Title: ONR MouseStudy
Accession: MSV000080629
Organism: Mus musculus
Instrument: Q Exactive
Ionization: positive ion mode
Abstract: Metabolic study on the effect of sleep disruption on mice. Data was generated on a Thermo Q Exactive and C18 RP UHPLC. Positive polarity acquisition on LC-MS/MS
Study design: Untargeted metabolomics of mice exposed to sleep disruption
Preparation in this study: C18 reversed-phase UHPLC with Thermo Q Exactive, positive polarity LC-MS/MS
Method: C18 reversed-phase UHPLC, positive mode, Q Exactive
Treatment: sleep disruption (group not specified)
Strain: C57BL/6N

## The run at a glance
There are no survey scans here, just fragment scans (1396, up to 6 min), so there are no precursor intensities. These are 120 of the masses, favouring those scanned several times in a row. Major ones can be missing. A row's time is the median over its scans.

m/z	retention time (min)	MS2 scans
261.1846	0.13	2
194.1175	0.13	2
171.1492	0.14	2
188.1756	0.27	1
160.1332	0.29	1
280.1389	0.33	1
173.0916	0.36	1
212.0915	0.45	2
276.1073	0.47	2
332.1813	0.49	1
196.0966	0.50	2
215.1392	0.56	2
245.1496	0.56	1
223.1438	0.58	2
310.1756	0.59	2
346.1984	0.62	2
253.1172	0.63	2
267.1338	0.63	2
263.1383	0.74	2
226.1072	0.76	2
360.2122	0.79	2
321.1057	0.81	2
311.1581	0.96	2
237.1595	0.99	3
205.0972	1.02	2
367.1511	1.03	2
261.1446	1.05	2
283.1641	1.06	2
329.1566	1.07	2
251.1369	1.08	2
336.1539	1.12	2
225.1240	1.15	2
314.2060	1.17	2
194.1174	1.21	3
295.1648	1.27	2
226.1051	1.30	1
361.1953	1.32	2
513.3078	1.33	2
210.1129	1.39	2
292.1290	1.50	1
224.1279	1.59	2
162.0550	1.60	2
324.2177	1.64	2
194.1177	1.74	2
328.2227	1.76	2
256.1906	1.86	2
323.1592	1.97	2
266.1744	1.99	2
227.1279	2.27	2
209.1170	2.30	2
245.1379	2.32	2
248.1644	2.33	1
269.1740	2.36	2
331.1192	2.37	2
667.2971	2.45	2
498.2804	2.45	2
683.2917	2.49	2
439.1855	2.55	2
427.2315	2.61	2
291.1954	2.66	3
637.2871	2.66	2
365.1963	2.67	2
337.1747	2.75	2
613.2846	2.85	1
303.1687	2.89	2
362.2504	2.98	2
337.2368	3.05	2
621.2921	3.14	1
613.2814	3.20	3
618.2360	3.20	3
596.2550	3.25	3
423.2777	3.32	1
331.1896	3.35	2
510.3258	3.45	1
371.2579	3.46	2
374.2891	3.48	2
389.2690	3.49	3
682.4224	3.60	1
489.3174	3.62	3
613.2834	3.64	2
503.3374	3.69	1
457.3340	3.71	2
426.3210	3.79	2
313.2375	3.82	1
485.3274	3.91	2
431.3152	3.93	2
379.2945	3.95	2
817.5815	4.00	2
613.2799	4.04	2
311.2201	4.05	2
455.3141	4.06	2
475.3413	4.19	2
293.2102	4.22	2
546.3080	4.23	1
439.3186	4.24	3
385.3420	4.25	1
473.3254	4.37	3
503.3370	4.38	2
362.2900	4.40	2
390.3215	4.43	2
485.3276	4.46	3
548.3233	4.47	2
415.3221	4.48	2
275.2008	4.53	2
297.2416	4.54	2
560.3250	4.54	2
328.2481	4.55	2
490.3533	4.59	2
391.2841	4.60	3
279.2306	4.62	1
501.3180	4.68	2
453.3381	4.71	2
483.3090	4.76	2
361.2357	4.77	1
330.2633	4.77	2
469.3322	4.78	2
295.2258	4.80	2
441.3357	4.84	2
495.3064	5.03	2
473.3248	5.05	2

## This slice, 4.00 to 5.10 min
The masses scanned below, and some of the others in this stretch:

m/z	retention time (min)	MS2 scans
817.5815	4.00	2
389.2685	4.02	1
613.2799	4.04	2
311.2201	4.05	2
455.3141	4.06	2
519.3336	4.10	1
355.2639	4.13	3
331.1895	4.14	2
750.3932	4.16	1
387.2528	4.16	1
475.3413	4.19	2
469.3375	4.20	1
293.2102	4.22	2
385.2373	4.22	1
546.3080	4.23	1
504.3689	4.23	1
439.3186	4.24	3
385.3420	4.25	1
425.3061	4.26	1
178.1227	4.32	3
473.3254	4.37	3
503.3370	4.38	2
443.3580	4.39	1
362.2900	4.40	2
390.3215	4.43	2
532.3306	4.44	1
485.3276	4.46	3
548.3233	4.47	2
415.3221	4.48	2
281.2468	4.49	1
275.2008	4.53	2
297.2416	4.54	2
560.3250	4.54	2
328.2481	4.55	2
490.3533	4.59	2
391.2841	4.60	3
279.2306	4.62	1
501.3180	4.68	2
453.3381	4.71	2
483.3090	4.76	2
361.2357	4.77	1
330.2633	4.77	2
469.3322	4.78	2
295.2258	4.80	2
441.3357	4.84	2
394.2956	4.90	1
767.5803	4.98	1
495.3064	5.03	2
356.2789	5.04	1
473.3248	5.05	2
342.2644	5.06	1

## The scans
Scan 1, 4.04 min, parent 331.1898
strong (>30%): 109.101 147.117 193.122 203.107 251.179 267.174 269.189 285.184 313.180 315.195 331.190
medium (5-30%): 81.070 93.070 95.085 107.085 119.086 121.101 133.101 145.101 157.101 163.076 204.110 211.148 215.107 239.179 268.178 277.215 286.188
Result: Ion formula C20H27O4+; adduct and structure open. Likely class: Prenol lipids.
Peaks:
  m/z 81.070 C6H9+
  m/z 93.070 C7H9+
  m/z 95.085 C7H11+
  m/z 107.085 C8H11+
  m/z 109.101 C8H13+
  m/z 119.086 C9H11+
  m/z 145.101 C11H13+ loss of C9H14O4
  m/z 147.117 C11H15+ loss of C9H12O4
  m/z 157.101 C12H13+ loss of C8H14O4
  m/z 163.076 C10H11O2+ loss of C10H16O2
  m/z 193.122 C12H17O2+ loss of C8H10O2
  m/z 203.107 C13H15O2+ loss of C7H12O2
  m/z 211.148 C16H19+ loss of C4H8O4
  m/z 215.107 C14H15O2+ loss of C6H12O2
  m/z 239.179 C18H23+ loss of C2H4O4
  m/z 251.179 C19H23+ loss of CH4O4
  m/z 267.174 C19H23O+ loss of CH2O2 + H2O
  m/z 269.189 C19H25O+ loss of CH2O3
  m/z 285.184 C19H25O2+ loss of CH2O2
  m/z 313.180 C20H25O3+ loss of H2O
  m/z 331.190 C20H27O4+ precursor

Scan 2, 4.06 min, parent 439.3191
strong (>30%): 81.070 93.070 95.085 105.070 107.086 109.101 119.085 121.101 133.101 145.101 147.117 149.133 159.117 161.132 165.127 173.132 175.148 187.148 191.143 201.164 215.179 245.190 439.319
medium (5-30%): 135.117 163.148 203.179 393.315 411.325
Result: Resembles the [M+H-H2O]+ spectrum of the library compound (CC(=CCCC(C)C1CCC2(C)C3=CCC4C(C)(C)C(=O)CCC4(C)C3CCC12C)C(=O)O, m/z 437.3414); the precursor differs by +O -CH2. (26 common, 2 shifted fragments) Ion formula C29H43O3+. Treat the relationship as a lead only.
Peaks:
  m/z 81.070 C6H9+
  m/z 93.070 C7H9+
  m/z 95.085 C7H11+
  m/z 105.070 C8H9+
  m/z 107.086 C8H11+
  m/z 109.101 C8H13+
  m/z 119.085 C9H11+
  m/z 135.117 C10H15+
  m/z 145.101 C11H13+
  m/z 147.117 C11H15+
  m/z 149.133 C11H17+
  m/z 159.117 C12H15+
  m/z 161.132 C12H17+
  m/z 163.148 C12H19+
  m/z 165.127 C11H17O+
  m/z 173.132 C13H17+
  m/z 175.148 C13H19+
  m/z 187.148 C14H19+
  m/z 191.143 C13H19O+
  m/z 201.164 C15H21+
  m/z 203.179 C15H23+
  m/z 215.179 C16H23+
  m/z 439.319 C29H43O3+ precursor

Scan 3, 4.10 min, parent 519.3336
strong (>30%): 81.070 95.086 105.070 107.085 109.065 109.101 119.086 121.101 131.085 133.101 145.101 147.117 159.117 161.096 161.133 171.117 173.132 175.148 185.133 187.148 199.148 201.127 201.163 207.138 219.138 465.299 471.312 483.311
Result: Likely formula C30H46O7 ([M+H]+, ion C30H47O7+).
Peaks:
  m/z 81.070 C6H9+
  m/z 95.086 C7H11+
  m/z 105.070 C8H9+
  m/z 107.085 C8H11+
  m/z 109.065 C7H9O+
  m/z 109.101 C8H13+
  m/z 119.086 C9H11+
  m/z 131.085 C10H11+
  m/z 145.101 C11H13+
  m/z 147.117 C11H15+
  m/z 159.117 C12H15+
  m/z 161.096 C11H13O+
  m/z 161.133 C12H17+
  m/z 171.117 C13H15+
  m/z 173.132 C13H17+
  m/z 175.148 C13H19+
  m/z 185.133 C14H17+
  m/z 187.148 C14H19+
  m/z 199.148 C15H19+
  m/z 201.127 C14H17O+
  m/z 201.163 C15H21+
  m/z 207.138 C13H19O2+
  m/z 219.138 C14H19O2+
  m/z 465.299 C30H41O4+ loss of 3 H2O
  m/z 471.312 C29H43O5+ loss of CH4O2
  m/z 483.311 C30H43O5+ loss of 2 H2O

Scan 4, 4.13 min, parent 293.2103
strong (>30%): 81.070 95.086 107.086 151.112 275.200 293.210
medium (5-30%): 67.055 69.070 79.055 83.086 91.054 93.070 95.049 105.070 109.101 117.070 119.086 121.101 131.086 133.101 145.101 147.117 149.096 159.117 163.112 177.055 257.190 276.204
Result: Ion formula C18H29O3+; adduct and structure open. Likely class: Fatty Acyls.
Peaks:
  m/z 67.055 C5H7+
  m/z 69.070 C5H9+
  m/z 79.055 C6H7+
  m/z 81.070 C6H9+
  m/z 83.086 C6H11+
  m/z 91.054 C7H7+
  m/z 93.070 C7H9+
  m/z 95.049 C6H7O+ loss of C12H22O2
  m/z 95.086 C7H11+ loss of C11H18O3
  m/z 105.070 C8H9+ loss of C10H20O3
  m/z 107.086 C8H11+ loss of C10H18O3
  m/z 109.101 C8H13+ loss of C10H16O3
  m/z 117.070 C9H9+ loss of C9H20O3
  m/z 119.086 C9H11+ loss of C9H18O3
  m/z 131.086 C10H11+ loss of C8H18O3
  m/z 145.101 C11H13+ loss of C7H16O3
  m/z 147.117 C11H15+ loss of C7H14O3
  m/z 149.096 C10H13O+ loss of C8H16O2
  m/z 151.112 C10H15O+ loss of C8H14O2
  m/z 159.117 C12H15+ loss of C6H14O3
  m/z 163.112 C11H15O+ loss of C7H14O2
  m/z 257.190 C18H25O+ loss of 2 H2O
  m/z 275.200 C18H27O2+ loss of H2O
  m/z 293.210 C18H29O3+ precursor

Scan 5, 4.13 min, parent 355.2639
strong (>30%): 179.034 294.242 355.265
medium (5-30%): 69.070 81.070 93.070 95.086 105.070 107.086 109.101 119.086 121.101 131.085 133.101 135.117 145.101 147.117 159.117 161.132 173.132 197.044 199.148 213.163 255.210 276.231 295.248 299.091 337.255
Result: Ion formula probably C24H35O2+.
Peaks:
  m/z 69.070 C5H9+
  m/z 81.070 C6H9+
  m/z 93.070 C7H9+
  m/z 95.086 C7H11+
  m/z 105.070 C8H9+
  m/z 107.086 C8H11+
  m/z 109.101 C8H13+
  m/z 119.086 C9H11+
  m/z 131.085 C10H11+
  m/z 135.117 C10H15+
  m/z 145.101 C11H13+
  m/z 147.117 C11H15+
  m/z 159.117 C12H15+ loss of C12H20O2
  m/z 161.132 C12H17+ loss of C12H18O2
  m/z 173.132 C13H17+ loss of C11H18O2
  m/z 199.148 C15H19+ loss of C9H16O2
  m/z 213.163 C16H21+ loss of C8H14O2
  m/z 255.210 C19H27+ loss of C5H8O2
  m/z 337.255 C24H33O+ loss of H2O
  m/z 355.265 C24H35O2+ precursor

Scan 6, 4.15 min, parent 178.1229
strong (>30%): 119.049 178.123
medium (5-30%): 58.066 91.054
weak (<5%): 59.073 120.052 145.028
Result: Ion formula C11H16NO+; adduct and structure open.
Ranked candidates for C11H16NO [M]+:
  (3-formylphenyl)methyl-trimethylazanium, C[N+](C)(C)Cc1cccc(C=O)c1 0.34
  (2-formylphenyl)methyl-trimethylazanium, C[N+](C)(C)Cc1ccccc1C=O 0.27
  trimethyl(phenacyl)azanium, C[N+](C)(C)CC(=O)c1ccccc1 0.16
  (4-formylphenyl)methyl-trimethylazanium, C[N+](C)(C)Cc1ccc(C=O)cc1 0.04
  something else 0.19
Peaks:
  m/z 58.066 C3H8N+ loss of C8H8O
  m/z 91.054 C7H7+ loss of C4H9NO
  m/z 119.049 C8H7O+ loss of C3H9N
  m/z 178.123 C11H16NO+ precursor

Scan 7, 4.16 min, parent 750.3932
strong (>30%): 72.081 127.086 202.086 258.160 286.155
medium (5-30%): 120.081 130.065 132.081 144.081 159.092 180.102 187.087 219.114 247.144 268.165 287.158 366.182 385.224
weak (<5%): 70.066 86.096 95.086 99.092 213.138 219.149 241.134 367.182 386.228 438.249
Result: Ion formula C42H52N7O6+; adduct and structure open. Likely class: Polypeptides.
Peaks:
  m/z 72.081 C4H10N+
  m/z 120.081 C8H10N+
  m/z 127.086 C6H11N2O+
  m/z 130.065 C9H8N+
  m/z 132.081 C9H10N+
  m/z 144.081 C10H10N+
  m/z 159.092 C10H11N2+
  m/z 180.102 C10H14NO2+
  m/z 187.087 C11H11N2O+
  m/z 202.086 C12H12NO2+
  m/z 219.114 C12H15N2O2+
  m/z 247.144 C14H19N2O2+
  m/z 258.160 C15H20N3O+
  m/z 268.165 C13H22N3O3+
  m/z 286.155 C16H20N3O2+
  m/z 366.182 C21H24N3O3+
  m/z 385.224 C21H29N4O3+

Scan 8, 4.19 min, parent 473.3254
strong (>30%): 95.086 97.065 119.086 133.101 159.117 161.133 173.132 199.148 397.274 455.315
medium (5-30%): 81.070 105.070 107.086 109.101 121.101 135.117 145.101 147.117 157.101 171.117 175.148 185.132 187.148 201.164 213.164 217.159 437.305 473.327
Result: Ion formula C29H45O5+; adduct and structure open.
Peaks:
  m/z 81.070 C6H9+
  m/z 95.086 C7H11+
  m/z 97.065 C6H9O+
  m/z 105.070 C8H9+
  m/z 107.086 C8H11+
  m/z 109.101 C8H13+
  m/z 119.086 C9H11+
  m/z 135.117 C10H15+
  m/z 145.101 C11H13+
  m/z 147.117 C11H15+
  m/z 157.101 C12H13+
  m/z 159.117 C12H15+
  m/z 161.133 C12H17+
  m/z 171.117 C13H15+
  m/z 173.132 C13H17+
  m/z 175.148 C13H19+
  m/z 185.132 C14H17+
  m/z 187.148 C14H19+
  m/z 199.148 C15H19+
  m/z 201.164 C15H21+
  m/z 213.164 C16H21+
  m/z 217.159 C15H21O+
  m/z 397.274 C26H37O3+ loss of C3H8O2
  m/z 437.305 C29H41O3+ loss of 2 H2O
  m/z 455.315 C29H43O4+ loss of H2O
  m/z 473.327 C29H45O5+ precursor

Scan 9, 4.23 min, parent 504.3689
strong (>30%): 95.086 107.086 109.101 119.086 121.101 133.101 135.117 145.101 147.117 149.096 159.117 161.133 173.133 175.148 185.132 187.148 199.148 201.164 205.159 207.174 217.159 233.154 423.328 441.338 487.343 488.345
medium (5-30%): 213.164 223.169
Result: Likely formula C30H46O5 ([M+NH4]+, ion C30H50NO5+).
Peaks:
  m/z 95.086 C7H11+
  m/z 107.086 C8H11+
  m/z 109.101 C8H13+
  m/z 119.086 C9H11+
  m/z 135.117 C10H15+
  m/z 145.101 C11H13+
  m/z 147.117 C11H15+
  m/z 149.096 C10H13O+
  m/z 159.117 C12H15+
  m/z 161.133 C12H17+
  m/z 173.133 C13H17+
  m/z 175.148 C13H19+
  m/z 185.132 C14H17+
  m/z 187.148 C14H19+
  m/z 199.148 C15H19+
  m/z 201.164 C15H21+
  m/z 205.159 C14H21O+
  m/z 207.174 C14H23O+
  m/z 213.164 C16H21+
  m/z 217.159 C15H21O+
  m/z 223.169 C14H23O2+
  m/z 233.154 C15H21O2+
  m/z 423.328 C29H43O2+
  m/z 441.338 C29H45O3+ loss of CH5NO2
  m/z 487.343 C30H47O5+ loss of NH3

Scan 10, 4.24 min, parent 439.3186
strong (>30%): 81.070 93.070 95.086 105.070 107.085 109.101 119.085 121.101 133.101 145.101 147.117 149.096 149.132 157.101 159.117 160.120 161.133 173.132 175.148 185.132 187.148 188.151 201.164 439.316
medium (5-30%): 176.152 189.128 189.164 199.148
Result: Ion formula probably C29H43O3+.
Peaks:
  m/z 81.070 C6H9+
  m/z 93.070 C7H9+
  m/z 95.086 C7H11+
  m/z 105.070 C8H9+
  m/z 107.085 C8H11+
  m/z 109.101 C8H13+
  m/z 119.085 C9H11+
  m/z 145.101 C11H13+
  m/z 147.117 C11H15+
  m/z 149.096 C10H13O+
  m/z 149.132 C11H17+
  m/z 157.101 C12H13+
  m/z 159.117 C12H15+
  m/z 161.133 C12H17+
  m/z 173.132 C13H17+
  m/z 175.148 C13H19+
  m/z 185.132 C14H17+
  m/z 187.148 C14H19+
  m/z 189.128 C13H17O+
  m/z 189.164 C14H21+
  m/z 199.148 C15H19+
  m/z 201.164 C15H21+
  m/z 439.316 C29H43O3+ precursor

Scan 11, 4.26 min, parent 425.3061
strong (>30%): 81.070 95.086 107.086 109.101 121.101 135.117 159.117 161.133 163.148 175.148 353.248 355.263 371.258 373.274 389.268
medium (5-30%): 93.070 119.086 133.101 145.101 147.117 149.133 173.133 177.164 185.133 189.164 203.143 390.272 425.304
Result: Ion formula probably C28H41O3+.
Ranked candidates for C28H44O5 [M+H-2H2O]+:
  CC(CCC(=O)OCC=CCO)C1CCC2C3CC(=O)C4CC(O)CCC4(C)C3CCC12C 0.13
  CC(CCC(=O)OCC#CCO)C1CCC2C3C(O)CC4CC(O)CCC4(C)C3CCC12C (in silico) 0.03
  something else 0.84
Peaks:
  m/z 81.070 C6H9+
  m/z 93.070 C7H9+
  m/z 95.086 C7H11+
  m/z 107.086 C8H11+
  m/z 109.101 C8H13+
  m/z 119.086 C9H11+
  m/z 135.117 C10H15+
  m/z 145.101 C11H13+
  m/z 147.117 C11H15+
  m/z 149.133 C11H17+
  m/z 159.117 C12H15+
  m/z 161.133 C12H17+
  m/z 163.148 C12H19+
  m/z 173.133 C13H17+
  m/z 175.148 C13H19+
  m/z 177.164 C13H21+
  m/z 185.133 C14H17+
  m/z 189.164 C14H21+
  m/z 203.143 C14H19O+
  m/z 353.248 C24H33O2+ loss of C4H8O
  m/z 355.263 C24H35O2+ loss of C4H6O
  m/z 371.258 C24H35O3+ loss of C4H6
  m/z 373.274 C24H37O3+ loss of C4H4
  m/z 425.304 C28H41O3+ precursor

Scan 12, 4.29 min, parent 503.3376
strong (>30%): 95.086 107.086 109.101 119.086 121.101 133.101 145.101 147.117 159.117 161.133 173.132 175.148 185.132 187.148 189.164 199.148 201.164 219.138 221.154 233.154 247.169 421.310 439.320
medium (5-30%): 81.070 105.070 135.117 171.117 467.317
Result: C30H46O6, [M+H]+: ilexgeninA or an isomer (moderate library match). CC1CCC2(C(=O)O)CCC3(C)C(=CCC4C5(C)CCC(O)C(C)(C(=O)O)C5CCC43C)C2C1(C)O. (Lipids and lipid-like molecules / Prenol lipids).
Peaks:
  m/z 81.070 C6H9+
  m/z 95.086 C7H11+
  m/z 105.070 C8H9+
  m/z 107.086 C8H11+
  m/z 109.101 C8H13+
  m/z 119.086 C9H11+
  m/z 135.117 C10H15+
  m/z 145.101 C11H13+
  m/z 147.117 C11H15+
  m/z 159.117 C12H15+
  m/z 161.133 C12H17+
  m/z 171.117 C13H15+
  m/z 173.132 C13H17+
  m/z 175.148 C13H19+
  m/z 185.132 C14H17+
  m/z 187.148 C14H19+
  m/z 189.164 C14H21+
  m/z 199.148 C15H19+
  m/z 201.164 C15H21+
  m/z 219.138 C14H19O2+
  m/z 221.154 C14H21O2+
  m/z 247.169 C16H23O2+
  m/z 421.310 C29H41O2+
  m/z 439.320 C29H43O3+ loss of CH2O2 + H2O
  m/z 467.317 C30H43O4+ loss of 2 H2O

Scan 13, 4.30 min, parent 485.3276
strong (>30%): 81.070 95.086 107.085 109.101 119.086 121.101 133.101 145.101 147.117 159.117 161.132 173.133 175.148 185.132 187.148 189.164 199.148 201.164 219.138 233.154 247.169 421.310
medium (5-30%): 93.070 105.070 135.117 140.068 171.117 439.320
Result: Level 3: related to the [M+H]+ ion of a known compound, C=C(C)C1CCC2(C(=O)O)CCC3(C)C(CCC4C5(C)CCC(=O)C(C)(C)C5C(O)CC43C)C12, with +O -H2 (+13.9793 Da). (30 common, 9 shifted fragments) So [M+H]+ of C30H44O5. Likely change: CH2 oxidized to a carbonyl. The scaffold is a hypothesis.
Peaks:
  m/z 81.070 C6H9+
  m/z 93.070 C7H9+
  m/z 95.086 C7H11+
  m/z 105.070 C8H9+
  m/z 107.085 C8H11+
  m/z 109.101 C8H13+
  m/z 119.086 C9H11+
  m/z 135.117 C10H15+
  m/z 145.101 C11H13+
  m/z 147.117 C11H15+
  m/z 159.117 C12H15+
  m/z 161.132 C12H17+
  m/z 171.117 C13H15+
  m/z 173.133 C13H17+
  m/z 175.148 C13H19+
  m/z 185.132 C14H17+
  m/z 187.148 C14H19+
  m/z 189.164 C14H21+
  m/z 199.148 C15H19+
  m/z 201.164 C15H21+
  m/z 219.138 C14H19O2+
  m/z 233.154 C15H21O2+
  m/z 421.310 C29H41O2+ loss of CH2O2 + H2O

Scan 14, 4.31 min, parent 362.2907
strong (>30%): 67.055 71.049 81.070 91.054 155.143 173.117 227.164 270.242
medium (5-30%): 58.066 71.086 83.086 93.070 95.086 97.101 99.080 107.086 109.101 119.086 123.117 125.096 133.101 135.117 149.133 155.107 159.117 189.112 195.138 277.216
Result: Ion formula C19H40NO5+; adduct and structure open. Likely class: Fatty Acyls. This scan alone may not settle the call.
Peaks:
  m/z 67.055 C5H7+
  m/z 71.049 C4H7O+
  m/z 71.086 C5H11+
  m/z 81.070 C6H9+
  m/z 83.086 C6H11+
  m/z 91.054 C7H7+
  m/z 93.070 C7H9+
  m/z 95.086 C7H11+
  m/z 97.101 C7H13+
  m/z 99.080 C6H11O+
  m/z 107.086 C8H11+
  m/z 109.101 C8H13+
  m/z 119.086 C9H11+
  m/z 123.117 C9H15+
  m/z 125.096 C8H13O+
  m/z 135.117 C10H15+
  m/z 149.133 C11H17+
  m/z 155.107 C9H15O2+
  m/z 155.143 C10H19O+
  m/z 159.117 C12H15+
  m/z 173.117 C9H17O3+ loss of C10H23NO2
  m/z 189.112 C9H17O4+ loss of C10H23NO
  m/z 195.138 C12H19O2+
  m/z 270.242 C16H32NO2+ loss of C3H8O3
  m/z 277.216 C18H29O2+

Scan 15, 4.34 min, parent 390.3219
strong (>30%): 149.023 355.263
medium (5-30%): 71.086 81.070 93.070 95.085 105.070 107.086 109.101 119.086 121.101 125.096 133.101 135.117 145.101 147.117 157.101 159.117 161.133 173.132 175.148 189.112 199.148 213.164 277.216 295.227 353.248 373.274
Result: Likely formula C21H40O5 ([M+NH4]+, ion C21H44NO5+). This scan alone may not settle the call.
Peaks:
  m/z 71.086 C5H11+
  m/z 81.070 C6H9+
  m/z 93.070 C7H9+
  m/z 95.085 C7H11+
  m/z 105.070 C8H9+
  m/z 107.086 C8H11+
  m/z 109.101 C8H13+
  m/z 119.086 C9H11+
  m/z 125.096 C8H13O+
  m/z 135.117 C10H15+
  m/z 145.101 C11H13+
  m/z 147.117 C11H15+
  m/z 157.101 C12H13+
  m/z 159.117 C12H15+
  m/z 161.133 C12H17+
  m/z 173.132 C13H17+
  m/z 175.148 C13H19+
  m/z 189.112 C9H17O4+
  m/z 199.148 C15H19+
  m/z 213.164 C16H21+
  m/z 277.216 C18H29O2+
  m/z 295.227 C18H31O3+

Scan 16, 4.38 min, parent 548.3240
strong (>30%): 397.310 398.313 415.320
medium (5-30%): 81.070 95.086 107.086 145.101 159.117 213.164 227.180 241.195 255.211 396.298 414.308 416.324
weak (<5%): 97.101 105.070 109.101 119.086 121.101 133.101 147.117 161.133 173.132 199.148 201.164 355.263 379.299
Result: Likely formula C27H46O8S ([M+NH4]+, ion C27H50NO8S+).

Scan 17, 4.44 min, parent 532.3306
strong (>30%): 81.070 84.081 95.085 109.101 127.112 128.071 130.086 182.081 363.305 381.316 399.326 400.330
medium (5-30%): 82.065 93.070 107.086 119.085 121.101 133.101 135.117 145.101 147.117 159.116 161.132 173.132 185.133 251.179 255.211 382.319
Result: Ion formula C27H50NO7S+; adduct and structure open. Likely class: Steroids and steroid derivatives.
Peaks:
  m/z 81.070 C6H9+
  m/z 93.070 C7H9+
  m/z 95.085 C7H11+
  m/z 107.086 C8H11+
  m/z 109.101 C8H13+
  m/z 119.085 C9H11+
  m/z 127.112 C8H15O+
  m/z 135.117 C10H15+
  m/z 145.101 C11H13+
  m/z 147.117 C11H15+
  m/z 159.116 C12H15+
  m/z 161.132 C12H17+
  m/z 173.132 C13H17+
  m/z 182.081 C9H12NO3+
  m/z 185.133 C14H17+
  m/z 251.179 C19H23+
  m/z 255.211 C19H27+
  m/z 381.316 C24H45OS+ loss of C3H5NO6
  m/z 399.326 C24H47O2S+ loss of C3H3NO5

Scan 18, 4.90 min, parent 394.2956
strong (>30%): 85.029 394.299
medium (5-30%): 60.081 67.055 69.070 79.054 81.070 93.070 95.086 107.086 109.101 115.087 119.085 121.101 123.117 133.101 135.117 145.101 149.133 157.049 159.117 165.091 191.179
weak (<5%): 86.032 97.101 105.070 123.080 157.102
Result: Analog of CAR 20:4; mass difference -54.0470, -C4H6. (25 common, 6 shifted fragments) That gives C23H39NO4 ([M+H]+). The link is tentative.
Peaks:
  m/z 60.081 C3H10N+
  m/z 67.055 C5H7+
  m/z 69.070 C5H9+
  m/z 79.054 C6H7+
  m/z 81.070 C6H9+
  m/z 85.029 C4H5O2+
  m/z 93.070 C7H9+
  m/z 95.086 C7H11+
  m/z 105.070 C8H9+
  m/z 107.086 C8H11+
  m/z 109.101 C8H13+
  m/z 119.085 C9H11+
  m/z 123.117 C9H15+
  m/z 135.117 C10H15+
  m/z 145.101 C11H13+
  m/z 149.133 C11H17+
  m/z 157.049 C7H9O4+
  m/z 157.102 C12H13+
  m/z 191.179 C14H23+
  m/z 394.299 C23H40NO4+ precursor

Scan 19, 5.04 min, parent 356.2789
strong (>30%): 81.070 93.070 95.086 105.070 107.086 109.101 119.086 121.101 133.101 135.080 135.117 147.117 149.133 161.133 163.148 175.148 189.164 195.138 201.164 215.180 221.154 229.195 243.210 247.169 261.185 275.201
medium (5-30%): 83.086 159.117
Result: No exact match. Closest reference: Deoxycholic acid, CC(CCC(=O)O)C1CCC2C3CCC4CC(O)CCC4(C)C3CC(O)C12C ([M+NH4]+ 410.3265), shifted by -54.0470 (-C4H6). (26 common, 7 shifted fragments) Formula C20H34O4, [M+NH4]+. Treat the relationship as a lead only.
Peaks:
  m/z 81.070 C6H9+
  m/z 93.070 C7H9+
  m/z 95.086 C7H11+
  m/z 105.070 C8H9+
  m/z 107.086 C8H11+
  m/z 109.101 C8H13+
  m/z 119.086 C9H11+
  m/z 135.117 C10H15+
  m/z 147.117 C11H15+
  m/z 149.133 C11H17+
  m/z 159.117 C12H15+
  m/z 161.133 C12H17+
  m/z 163.148 C12H19+ loss of C8H19NO4
  m/z 175.148 C13H19+
  m/z 189.164 C14H21+
  m/z 195.138 C12H19O2+ loss of C8H19NO2
  m/z 229.195 C17H25+
  m/z 243.210 C18H27+
  m/z 261.185 C17H25O2+
  m/z 275.201 C18H27O2+

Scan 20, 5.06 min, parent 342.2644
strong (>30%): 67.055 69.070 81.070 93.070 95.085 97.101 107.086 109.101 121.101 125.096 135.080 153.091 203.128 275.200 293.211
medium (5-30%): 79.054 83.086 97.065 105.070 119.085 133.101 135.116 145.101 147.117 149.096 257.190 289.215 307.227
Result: Likely formula C19H32O4 ([M+NH4]+, ion C19H36NO4+).
Peaks:
  m/z 67.055 C5H7+
  m/z 69.070 C5H9+
  m/z 79.054 C6H7+
  m/z 81.070 C6H9+
  m/z 83.086 C6H11+
  m/z 93.070 C7H9+
  m/z 95.085 C7H11+
  m/z 97.065 C6H9O+
  m/z 97.101 C7H13+
  m/z 105.070 C8H9+
  m/z 107.086 C8H11+
  m/z 109.101 C8H13+
  m/z 119.085 C9H11+
  m/z 125.096 C8H13O+
  m/z 135.080 C9H11O+
  m/z 135.116 C10H15+
  m/z 145.101 C11H13+
  m/z 147.117 C11H15+
  m/z 149.096 C10H13O+
  m/z 153.091 C9H13O2+ loss of C10H23NO2
  m/z 203.128 C10H19O4+ loss of C9H17N
  m/z 257.190 C18H25O+
  m/z 275.200 C18H27O2+
  m/z 289.215 C19H29O2+ loss of 2 H2O + NH3
  m/z 293.211 C18H29O3+
  m/z 307.227 C19H31O3+ loss of H2O + NH3

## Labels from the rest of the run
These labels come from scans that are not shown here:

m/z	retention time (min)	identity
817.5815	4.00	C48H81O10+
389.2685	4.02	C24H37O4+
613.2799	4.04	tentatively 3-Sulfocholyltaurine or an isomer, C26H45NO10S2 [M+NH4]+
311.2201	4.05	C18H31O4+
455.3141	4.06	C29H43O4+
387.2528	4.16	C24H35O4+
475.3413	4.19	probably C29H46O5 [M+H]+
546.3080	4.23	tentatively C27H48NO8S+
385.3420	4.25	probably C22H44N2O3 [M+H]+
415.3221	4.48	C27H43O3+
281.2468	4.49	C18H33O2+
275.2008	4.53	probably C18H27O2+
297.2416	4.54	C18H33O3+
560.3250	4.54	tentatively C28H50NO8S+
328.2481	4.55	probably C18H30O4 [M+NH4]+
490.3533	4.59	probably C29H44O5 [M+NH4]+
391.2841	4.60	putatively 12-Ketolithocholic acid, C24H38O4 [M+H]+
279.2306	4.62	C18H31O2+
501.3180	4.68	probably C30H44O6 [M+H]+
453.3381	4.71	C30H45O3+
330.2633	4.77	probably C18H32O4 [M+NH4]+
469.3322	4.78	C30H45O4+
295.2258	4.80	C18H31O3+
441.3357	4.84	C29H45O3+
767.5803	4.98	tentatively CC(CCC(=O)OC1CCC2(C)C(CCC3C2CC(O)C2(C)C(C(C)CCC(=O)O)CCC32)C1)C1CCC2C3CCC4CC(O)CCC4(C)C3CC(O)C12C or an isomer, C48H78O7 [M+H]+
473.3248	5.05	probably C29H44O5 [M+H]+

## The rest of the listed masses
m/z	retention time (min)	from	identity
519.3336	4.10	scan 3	probably C30H46O7 [M+H]+
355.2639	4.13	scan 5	tentatively C24H35O2+
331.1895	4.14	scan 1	C20H27O4+
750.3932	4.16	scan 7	C42H52N7O6+
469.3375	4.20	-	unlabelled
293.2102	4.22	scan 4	C18H29O3+
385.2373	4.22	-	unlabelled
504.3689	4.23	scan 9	probably C30H46O5 [M+NH4]+
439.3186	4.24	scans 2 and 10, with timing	probably [M+H-2H2O]+ of the molecule that gives 475.3413 (C29H46O5)
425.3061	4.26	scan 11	tentatively C28H41O3+
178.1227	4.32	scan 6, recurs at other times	C11H16NO+ (perhaps background, or a peak's tail)
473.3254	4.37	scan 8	C29H45O5+
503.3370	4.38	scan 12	tentatively ilexgeninA or an isomer, C30H46O6 [M+H]+
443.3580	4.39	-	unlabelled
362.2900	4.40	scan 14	probably C19H40NO5+
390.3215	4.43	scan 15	probably C21H40O5 [M+NH4]+
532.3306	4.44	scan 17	C27H50NO7S+
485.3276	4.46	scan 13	probably C30H44O5 [M+H]+
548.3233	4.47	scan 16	probably C27H46O8S [M+NH4]+
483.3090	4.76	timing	probably [M+H-H2O]+ of the molecule that gives 501.3180 (C30H44O6)
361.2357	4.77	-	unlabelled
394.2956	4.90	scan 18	probably C23H39NO4 [M+H]+
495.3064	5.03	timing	probably [M+Na]+ of the molecule that gives 473.3248 (C29H44O5)
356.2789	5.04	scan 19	probably C20H34O4 [M+NH4]+
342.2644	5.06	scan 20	probably C19H32O4 [M+NH4]+

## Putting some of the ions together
- At 4.19 min, 2 masses probably come from one molecule, C29H46O5: 475.3413 [M+H]+ and 439.3186 [M+H-2H2O]+.
- At 4.68 min, 2 masses probably come from one molecule, C30H44O6: 501.3180 [M+H]+ and 483.3090 [M+H-H2O]+.
- At 5.05 min, 2 masses probably come from one molecule, C29H44O5: 473.3248 [M+H]+ and 495.3064 [M+Na]+.